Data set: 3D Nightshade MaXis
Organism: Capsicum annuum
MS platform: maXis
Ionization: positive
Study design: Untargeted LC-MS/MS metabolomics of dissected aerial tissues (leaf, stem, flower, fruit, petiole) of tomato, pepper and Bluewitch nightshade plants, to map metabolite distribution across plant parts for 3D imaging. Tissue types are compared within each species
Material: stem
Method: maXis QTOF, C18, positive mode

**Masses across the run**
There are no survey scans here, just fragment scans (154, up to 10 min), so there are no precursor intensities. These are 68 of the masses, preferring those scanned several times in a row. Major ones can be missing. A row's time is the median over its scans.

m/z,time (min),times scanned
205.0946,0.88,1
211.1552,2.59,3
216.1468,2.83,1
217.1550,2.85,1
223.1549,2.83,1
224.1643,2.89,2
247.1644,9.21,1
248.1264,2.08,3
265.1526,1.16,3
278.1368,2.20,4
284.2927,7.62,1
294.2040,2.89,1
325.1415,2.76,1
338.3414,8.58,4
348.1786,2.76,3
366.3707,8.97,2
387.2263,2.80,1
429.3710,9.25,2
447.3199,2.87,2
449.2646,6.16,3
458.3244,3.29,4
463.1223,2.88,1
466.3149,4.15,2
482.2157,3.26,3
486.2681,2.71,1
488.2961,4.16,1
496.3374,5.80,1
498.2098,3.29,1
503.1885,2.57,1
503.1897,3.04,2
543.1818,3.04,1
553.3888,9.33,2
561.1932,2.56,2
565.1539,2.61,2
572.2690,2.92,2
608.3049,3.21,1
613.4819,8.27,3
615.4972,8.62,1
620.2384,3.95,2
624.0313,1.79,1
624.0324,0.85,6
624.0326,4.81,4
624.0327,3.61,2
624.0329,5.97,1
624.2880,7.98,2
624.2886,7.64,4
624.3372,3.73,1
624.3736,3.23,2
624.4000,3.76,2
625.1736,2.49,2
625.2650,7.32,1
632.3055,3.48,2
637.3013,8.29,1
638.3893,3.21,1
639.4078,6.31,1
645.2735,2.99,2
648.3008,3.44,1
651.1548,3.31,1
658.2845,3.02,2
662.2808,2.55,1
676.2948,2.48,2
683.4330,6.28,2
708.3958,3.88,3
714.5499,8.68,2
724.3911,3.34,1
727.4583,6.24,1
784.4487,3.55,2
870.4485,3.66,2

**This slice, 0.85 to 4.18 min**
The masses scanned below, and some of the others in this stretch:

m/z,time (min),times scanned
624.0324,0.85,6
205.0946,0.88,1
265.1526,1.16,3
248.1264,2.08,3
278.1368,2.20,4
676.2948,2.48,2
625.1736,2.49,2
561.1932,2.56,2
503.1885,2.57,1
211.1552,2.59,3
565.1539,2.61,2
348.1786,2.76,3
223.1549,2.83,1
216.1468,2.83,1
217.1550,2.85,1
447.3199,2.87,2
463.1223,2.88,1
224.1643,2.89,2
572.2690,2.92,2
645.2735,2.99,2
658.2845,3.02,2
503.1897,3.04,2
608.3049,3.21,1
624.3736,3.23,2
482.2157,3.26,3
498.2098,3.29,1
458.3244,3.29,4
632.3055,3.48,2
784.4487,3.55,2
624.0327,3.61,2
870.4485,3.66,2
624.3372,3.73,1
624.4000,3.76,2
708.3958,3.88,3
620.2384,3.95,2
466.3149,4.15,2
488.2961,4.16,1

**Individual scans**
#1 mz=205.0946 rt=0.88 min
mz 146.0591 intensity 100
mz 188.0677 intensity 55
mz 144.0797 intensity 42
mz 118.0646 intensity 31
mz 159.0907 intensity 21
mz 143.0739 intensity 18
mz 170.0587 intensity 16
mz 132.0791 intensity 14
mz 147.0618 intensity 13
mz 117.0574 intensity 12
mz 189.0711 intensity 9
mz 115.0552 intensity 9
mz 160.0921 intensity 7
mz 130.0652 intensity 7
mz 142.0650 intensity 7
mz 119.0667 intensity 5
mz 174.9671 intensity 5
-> Best structure, with high confidence: Tryptophan, NC(Cc1c[nH]c2ccccc12)C(=O)O (C11H12N2O2, [M+H]+). Confidence 0.91. Class: Indoles and derivatives.
Peaks:
115.0552 C9H7+ (loss of C2H6N2O2)
118.0646 C8H8N+ (*c1c[nH]c2ccccc12)
130.0652 C9H8N+ indolylmethyl (quinolinium)
142.0650 C10H8N+ (loss of CH5NO2)
144.0797 C10H10N+ (loss of CH3NO2)
146.0591 C9H8NO+ (loss of C2H5NO)
159.0907 C10H11N2+ tryptophan immonium
170.0587 C11H8NO+ (loss of H2O + NH3)
Candidates for C11H12N2O2 [M+H]+, with the chance of each:
Tryptophan, NC(Cc1c[nH]c2ccccc12)C(=O)O (91%)
something else (9%)

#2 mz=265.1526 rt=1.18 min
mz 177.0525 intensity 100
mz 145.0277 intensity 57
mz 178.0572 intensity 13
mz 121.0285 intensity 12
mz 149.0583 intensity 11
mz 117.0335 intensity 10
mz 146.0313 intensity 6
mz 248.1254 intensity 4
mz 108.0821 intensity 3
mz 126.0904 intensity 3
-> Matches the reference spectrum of Feruloylputrescine. Formula C14H20N2O3, ion [M+H]+, structure COc1cc(C=CC(=O)NCCCCN)ccc1O. Isomers are not excluded. Belongs to Phenylpropanoids and polyketides / Cinnamic acids and derivatives.
Peaks:
117.0335 C8H5O+ (loss of C6H16N2O2)
145.0277 C9H5O2+
149.0583 C9H9O2+ (*C=Cc1ccc(O)c(OC)c1)

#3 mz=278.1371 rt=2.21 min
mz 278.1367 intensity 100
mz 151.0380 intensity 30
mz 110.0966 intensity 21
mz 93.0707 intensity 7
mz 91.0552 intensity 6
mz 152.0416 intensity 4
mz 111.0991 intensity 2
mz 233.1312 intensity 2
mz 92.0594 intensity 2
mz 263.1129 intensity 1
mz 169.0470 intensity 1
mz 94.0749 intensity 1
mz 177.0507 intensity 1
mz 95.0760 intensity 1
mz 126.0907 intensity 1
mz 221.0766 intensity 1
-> [M+H]+ of C15H19NO4. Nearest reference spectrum Convolidine, COc1cc(C(=O)OC2CC3CCC(C2)N3)ccc1O; the fit is partial, so an isomer is as likely.
Peaks:
91.0552 C7H7+ (loss of C8H13NO4)
93.0707 C7H9+ (loss of C8H11NO4)
110.0966 C7H12N+ (loss of C8H8O4)
151.0380 C8H7O3+ (loss of C7H13NO)
278.1367 C15H20NO4+ precursor

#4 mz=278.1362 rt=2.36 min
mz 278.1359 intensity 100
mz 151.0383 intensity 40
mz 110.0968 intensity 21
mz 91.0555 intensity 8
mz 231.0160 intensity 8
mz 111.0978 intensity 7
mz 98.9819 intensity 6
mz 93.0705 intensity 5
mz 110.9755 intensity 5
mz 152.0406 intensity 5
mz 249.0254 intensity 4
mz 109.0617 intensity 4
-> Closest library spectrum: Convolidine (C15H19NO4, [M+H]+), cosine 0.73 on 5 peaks; too weak to name it. No confident formula. Fragments with one fitting formula: 110.0968 C7H12N+, 93.0705 C7H9+, 91.0555 C7H7+.

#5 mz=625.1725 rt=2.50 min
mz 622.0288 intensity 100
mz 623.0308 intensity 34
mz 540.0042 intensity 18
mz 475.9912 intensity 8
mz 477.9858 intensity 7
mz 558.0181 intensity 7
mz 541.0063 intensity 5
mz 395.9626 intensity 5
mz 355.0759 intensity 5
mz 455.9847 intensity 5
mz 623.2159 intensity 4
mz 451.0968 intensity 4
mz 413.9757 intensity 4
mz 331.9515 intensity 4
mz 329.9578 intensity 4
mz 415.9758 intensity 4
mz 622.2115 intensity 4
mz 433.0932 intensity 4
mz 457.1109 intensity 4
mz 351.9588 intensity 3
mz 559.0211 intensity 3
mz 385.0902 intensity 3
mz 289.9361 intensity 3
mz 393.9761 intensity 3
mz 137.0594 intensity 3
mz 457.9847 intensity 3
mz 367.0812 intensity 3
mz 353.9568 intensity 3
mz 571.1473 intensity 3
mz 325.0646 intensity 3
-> Ion formula C28H33O16+; adduct and structure open. Some main peaks are unassigned, so the spectrum may be mixed.

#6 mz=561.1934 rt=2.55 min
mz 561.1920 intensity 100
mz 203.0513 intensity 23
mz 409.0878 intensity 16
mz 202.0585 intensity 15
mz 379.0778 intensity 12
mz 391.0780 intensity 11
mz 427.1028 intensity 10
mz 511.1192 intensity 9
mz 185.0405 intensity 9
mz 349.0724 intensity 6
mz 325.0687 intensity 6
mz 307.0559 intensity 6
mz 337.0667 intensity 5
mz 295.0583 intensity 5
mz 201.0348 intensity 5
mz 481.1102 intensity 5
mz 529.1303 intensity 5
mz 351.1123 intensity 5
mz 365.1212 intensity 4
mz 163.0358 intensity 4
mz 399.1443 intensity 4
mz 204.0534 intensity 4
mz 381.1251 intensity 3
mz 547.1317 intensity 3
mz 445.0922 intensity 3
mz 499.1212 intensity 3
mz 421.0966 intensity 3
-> Tentatively COc1cc(C(OC2OC(CO)C(O)C(O)C2O)C(CO)Oc2ccc(C=CCO)cc2OC)ccc1O or a related isomer (C26H34O12, [M+Na]+). Confidence 0.51.
Peaks:
163.0358 C7H8NaO3+
185.0405 C6H10NaO5+
203.0513 C6H12NaO6+
325.0687 C16H14NaO6+
337.0667 C17H14NaO6+
349.0724 C11H18NaO11+
427.1028 C20H20NaO9+ (loss of C6H14O3)
561.1920 C26H34NaO12+ precursor

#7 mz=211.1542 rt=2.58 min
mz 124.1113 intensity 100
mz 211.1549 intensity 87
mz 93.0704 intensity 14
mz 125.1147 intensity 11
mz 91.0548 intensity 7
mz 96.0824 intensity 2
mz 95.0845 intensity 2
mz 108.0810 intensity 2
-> Ion formula probably C10H19N4O+. A better scan would help confirm this. Confidence 0.73.
Peaks:
91.0548 C7H7+ (loss of C3H12N4O)
93.0704 C7H9+ (loss of C3H10N4O)
211.1549 C10H19N4O+ precursor

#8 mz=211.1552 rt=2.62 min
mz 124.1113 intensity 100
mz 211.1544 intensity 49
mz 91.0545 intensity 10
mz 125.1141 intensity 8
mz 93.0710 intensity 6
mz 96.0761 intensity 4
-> Ion formula probably C10H19N4O+. Confidence 0.76.
Peaks:
91.0545 C7H7+ (loss of C3H12N4O)
93.0710 C7H9+ (loss of C3H10N4O)
211.1544 C10H19N4O+ precursor

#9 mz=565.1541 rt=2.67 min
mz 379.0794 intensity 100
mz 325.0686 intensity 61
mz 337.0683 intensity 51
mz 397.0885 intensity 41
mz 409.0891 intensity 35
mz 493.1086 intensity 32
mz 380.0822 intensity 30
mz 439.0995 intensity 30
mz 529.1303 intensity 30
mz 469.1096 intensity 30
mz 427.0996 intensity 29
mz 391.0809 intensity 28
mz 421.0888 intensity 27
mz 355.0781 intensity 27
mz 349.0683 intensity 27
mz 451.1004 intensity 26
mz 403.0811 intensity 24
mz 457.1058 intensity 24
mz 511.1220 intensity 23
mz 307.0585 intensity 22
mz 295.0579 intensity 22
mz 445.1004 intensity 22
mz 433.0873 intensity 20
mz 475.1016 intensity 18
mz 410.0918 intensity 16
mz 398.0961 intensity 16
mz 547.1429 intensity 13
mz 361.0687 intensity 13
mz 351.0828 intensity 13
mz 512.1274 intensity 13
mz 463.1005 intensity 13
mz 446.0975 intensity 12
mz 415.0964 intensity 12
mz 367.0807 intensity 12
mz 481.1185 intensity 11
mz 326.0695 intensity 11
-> Ion formula C26H29O14+; adduct and structure open. Confidence 1.00.
Peaks:
295.0579 C17H11O5+
307.0585 C18H11O5+
325.0686 C18H13O6+
337.0683 C19H13O6+
355.0781 C19H15O7+
367.0807 C20H15O7+ (loss of C6H14O7)
397.0885 C21H17O8+ (loss of C5H12O6)
403.0811 C23H15O7+
421.0888 C23H17O8+
427.0996 C22H19O9+ (loss of C4H10O5)
439.0995 C23H19O9+
445.1004 C18H21O13+ (loss of C8H8O)
451.1004 C24H19O9+
463.1005 C25H19O9+
469.1096 C24H21O10+
475.1016 C26H19O9+
493.1086 C26H21O10+
511.1220 C26H23O11+ (loss of 3 H2O)
529.1303 C26H25O12+ (loss of 2 H2O)
547.1429 C26H27O13+ (loss of H2O)

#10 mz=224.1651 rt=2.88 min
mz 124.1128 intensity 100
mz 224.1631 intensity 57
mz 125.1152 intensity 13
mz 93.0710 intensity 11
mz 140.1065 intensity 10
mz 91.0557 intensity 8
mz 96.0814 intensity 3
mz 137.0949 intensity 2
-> Formula C13H21NO2, ion [M+H]+. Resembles Tropigline (CC=C(C)C(=O)OC1CC2CCC(C1)N2C) but not peak for peak; possibly an isomer.
Peaks:
93.0710 C7H9+ (loss of C6H13NO2)
96.0814 C6H10N+ (loss of C7H12O2)
224.1631 C13H22NO2+ precursor

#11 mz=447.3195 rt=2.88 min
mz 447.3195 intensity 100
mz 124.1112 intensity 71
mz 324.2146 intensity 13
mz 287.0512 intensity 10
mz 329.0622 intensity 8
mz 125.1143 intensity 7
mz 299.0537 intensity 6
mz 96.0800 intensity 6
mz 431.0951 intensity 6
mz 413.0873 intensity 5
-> Appears at about the same time as scan 10, and the two masses fit one molecule, C13H21NO2, as [M+H]+ there and [2M+H]+ here. Tentatively Tropigline, CC=C(C)C(=O)OC1CC2CCC(C1)N2C or a related isomer (C13H21NO2, [2M+H]+). Another ion of the same compound would help confirm this. Confidence 0.59.
Peaks:
96.0800 C6H10N+
324.2146 C18H30NO4+ (loss of C8H13N)
447.3195 C26H43N2O4+ precursor

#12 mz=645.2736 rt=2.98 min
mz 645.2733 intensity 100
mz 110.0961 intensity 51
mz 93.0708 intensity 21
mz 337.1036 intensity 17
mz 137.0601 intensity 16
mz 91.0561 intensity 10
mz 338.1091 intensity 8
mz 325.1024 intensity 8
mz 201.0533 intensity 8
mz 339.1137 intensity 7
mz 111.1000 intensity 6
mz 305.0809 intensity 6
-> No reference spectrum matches. No confident formula. Fragments with one fitting formula: 110.0961 C7H12N+, 93.0708 C7H9+.

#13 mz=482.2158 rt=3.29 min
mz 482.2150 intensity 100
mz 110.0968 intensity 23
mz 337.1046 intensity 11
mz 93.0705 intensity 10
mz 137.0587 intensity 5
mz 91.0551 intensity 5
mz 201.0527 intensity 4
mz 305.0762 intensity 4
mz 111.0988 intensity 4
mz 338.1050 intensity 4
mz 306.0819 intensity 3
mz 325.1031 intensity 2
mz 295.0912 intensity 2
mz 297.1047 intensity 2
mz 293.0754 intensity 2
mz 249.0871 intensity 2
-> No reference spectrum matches. No confident formula. Fragments with one fitting formula: 110.0968 C7H12N+, 93.0705 C7H9+, 91.0551 C7H7+.

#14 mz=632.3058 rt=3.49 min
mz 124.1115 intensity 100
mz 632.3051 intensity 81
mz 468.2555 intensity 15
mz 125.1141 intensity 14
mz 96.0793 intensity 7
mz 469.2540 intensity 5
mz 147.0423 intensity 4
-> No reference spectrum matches. Tentative formulas, best first: C31H47NNaO11+, score 0.09.

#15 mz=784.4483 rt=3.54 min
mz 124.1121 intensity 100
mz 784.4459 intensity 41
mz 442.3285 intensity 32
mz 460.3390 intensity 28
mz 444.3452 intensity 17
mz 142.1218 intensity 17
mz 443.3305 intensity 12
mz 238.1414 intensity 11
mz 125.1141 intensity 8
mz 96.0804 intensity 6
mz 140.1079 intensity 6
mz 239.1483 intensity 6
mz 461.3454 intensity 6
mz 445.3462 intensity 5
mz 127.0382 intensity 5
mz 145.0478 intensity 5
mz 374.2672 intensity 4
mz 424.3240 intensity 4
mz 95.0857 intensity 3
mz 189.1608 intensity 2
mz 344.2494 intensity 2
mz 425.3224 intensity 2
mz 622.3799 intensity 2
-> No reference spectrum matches. No confident formula. Precursor loses C12H20O10 to 460.3390. Fragments with one fitting formula: 140.1079 C8H14NO+, 96.0804 C6H10N+.

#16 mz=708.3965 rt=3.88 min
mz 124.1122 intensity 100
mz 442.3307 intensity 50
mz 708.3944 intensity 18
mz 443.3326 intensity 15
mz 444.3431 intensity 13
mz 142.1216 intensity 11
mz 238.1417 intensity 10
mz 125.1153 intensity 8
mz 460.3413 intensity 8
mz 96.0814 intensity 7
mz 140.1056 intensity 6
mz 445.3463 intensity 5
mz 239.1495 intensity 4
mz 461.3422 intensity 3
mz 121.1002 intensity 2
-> Ion formula probably C37H58NO12+. Confidence 0.54.
Peaks:
96.0814 C6H10N+
140.1056 C8H14NO+
142.1216 C8H16NO+
239.1495 C10H23O6+
442.3307 C28H44NO3+
460.3413 C28H46NO4+
708.3944 C37H58NO12+ precursor

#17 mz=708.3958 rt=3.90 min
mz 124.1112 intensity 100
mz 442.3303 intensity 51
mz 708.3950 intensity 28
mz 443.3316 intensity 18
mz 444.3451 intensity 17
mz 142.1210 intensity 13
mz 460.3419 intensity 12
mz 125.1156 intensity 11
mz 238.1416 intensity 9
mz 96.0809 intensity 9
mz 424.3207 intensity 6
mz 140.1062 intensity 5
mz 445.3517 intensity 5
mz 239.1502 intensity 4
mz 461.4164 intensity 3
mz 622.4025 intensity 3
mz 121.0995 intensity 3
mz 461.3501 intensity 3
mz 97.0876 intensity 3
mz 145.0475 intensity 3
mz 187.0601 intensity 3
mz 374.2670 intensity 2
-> Ion formula probably C37H58NO12+. Confidence 0.54.
Peaks:
96.0809 C6H10N+
140.1062 C8H14NO+
239.1502 C10H23O6+
424.3207 C28H42NO2+
442.3303 C28H44NO3+
444.3451 C28H46NO3+
445.3517 C25H49O6+
460.3419 C28H46NO4+
708.3950 C37H58NO12+ precursor

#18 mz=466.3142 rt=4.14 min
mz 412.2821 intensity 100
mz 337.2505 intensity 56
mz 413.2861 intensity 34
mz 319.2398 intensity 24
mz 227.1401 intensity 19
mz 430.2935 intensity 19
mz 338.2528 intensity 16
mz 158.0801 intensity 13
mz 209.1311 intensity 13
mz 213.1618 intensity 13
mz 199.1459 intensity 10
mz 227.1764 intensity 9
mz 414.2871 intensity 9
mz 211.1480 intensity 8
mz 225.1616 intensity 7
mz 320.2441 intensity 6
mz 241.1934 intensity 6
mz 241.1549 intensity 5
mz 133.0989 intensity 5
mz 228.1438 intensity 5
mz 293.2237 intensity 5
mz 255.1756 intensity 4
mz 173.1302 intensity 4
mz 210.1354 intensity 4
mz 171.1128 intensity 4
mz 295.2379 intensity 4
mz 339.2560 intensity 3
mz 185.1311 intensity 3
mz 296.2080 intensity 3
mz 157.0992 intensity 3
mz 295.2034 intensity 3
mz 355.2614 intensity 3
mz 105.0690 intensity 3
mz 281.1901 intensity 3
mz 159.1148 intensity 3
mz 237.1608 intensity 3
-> Level 3: C26H43NO6 | [M+H]+ | glycocholic acid or isomer | CC(CCC(=O)NCC(=O)O)C1CCC2C3C(O)CC4CC(O)CCC4(C)C3CC(O)C12C. Belongs to Lipids and lipid-like molecules / Steroids and steroid derivatives.
Peaks:
158.0801 C7H12NO3+
185.1311 C14H17+
209.1311 C16H17+
211.1480 C16H19+
241.1934 C18H25+
255.1756 C18H23O+
319.2398 C24H31+
337.2505 C24H33O+
430.2935 C26H40NO4+ (loss of 2 H2O)

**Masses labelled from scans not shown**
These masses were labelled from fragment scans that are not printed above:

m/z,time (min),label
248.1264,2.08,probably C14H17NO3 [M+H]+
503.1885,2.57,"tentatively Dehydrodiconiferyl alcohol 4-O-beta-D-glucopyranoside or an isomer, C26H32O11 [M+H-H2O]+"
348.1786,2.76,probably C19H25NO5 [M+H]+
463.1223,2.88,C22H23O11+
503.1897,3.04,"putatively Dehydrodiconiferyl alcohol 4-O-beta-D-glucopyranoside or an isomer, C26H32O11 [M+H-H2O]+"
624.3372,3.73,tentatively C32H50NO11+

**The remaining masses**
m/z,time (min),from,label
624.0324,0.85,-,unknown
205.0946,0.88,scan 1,"Tryptophan, C11H12N2O2 [M+H]+"
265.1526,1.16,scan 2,"putatively Feruloylputrescine, C14H20N2O3 [M+H]+"
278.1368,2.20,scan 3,"tentatively Convolidine or an isomer, C15H19NO4 [M+H]+"
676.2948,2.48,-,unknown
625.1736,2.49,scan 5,probably C28H33O16+ (the spectrum may be mixed)
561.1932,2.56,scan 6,"tentatively COc1cc(C(OC2OC(CO)C(O)C(O)C2O)C(CO)Oc2ccc(C=CCO)cc2OC)ccc1O or an isomer, C26H34O12 [M+Na]+"
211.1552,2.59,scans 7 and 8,tentatively C10H19N4O+
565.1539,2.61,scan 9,C26H29O14+
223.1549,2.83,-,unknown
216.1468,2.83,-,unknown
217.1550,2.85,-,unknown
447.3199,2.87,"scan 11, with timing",probably [2M+H]+ of the molecule that gives 224.1643 (tentatively Tropigline or an isomer)
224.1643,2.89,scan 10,"tentatively Tropigline or an isomer, C13H21NO2 [M+H]+"
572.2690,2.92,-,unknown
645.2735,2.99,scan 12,unknown
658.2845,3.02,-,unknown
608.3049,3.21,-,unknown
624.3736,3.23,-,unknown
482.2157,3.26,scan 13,unknown
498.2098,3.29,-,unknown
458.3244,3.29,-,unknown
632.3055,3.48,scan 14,unknown
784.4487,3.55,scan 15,unknown
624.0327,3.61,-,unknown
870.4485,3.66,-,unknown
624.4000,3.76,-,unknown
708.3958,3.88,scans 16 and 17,tentatively C37H58NO12+
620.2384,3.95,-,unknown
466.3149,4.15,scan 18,"tentatively glycocholic acid or an isomer, C26H43NO6 [M+H]+"
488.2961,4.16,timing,probably [M+Na]+ of the molecule that gives 466.3149 (tentatively glycocholic acid or an isomer)

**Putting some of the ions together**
- At 2.89 min, 2 masses probably come from one molecule, tentatively Tropigline or an isomer (C13H21NO2): 224.1643 [M+H]+ and 447.3199 [2M+H]+.
- At 4.15 min, 2 masses probably come from one molecule, tentatively glycocholic acid or an isomer (C26H43NO6): 466.3149 [M+H]+ and 488.2961 [M+Na]+.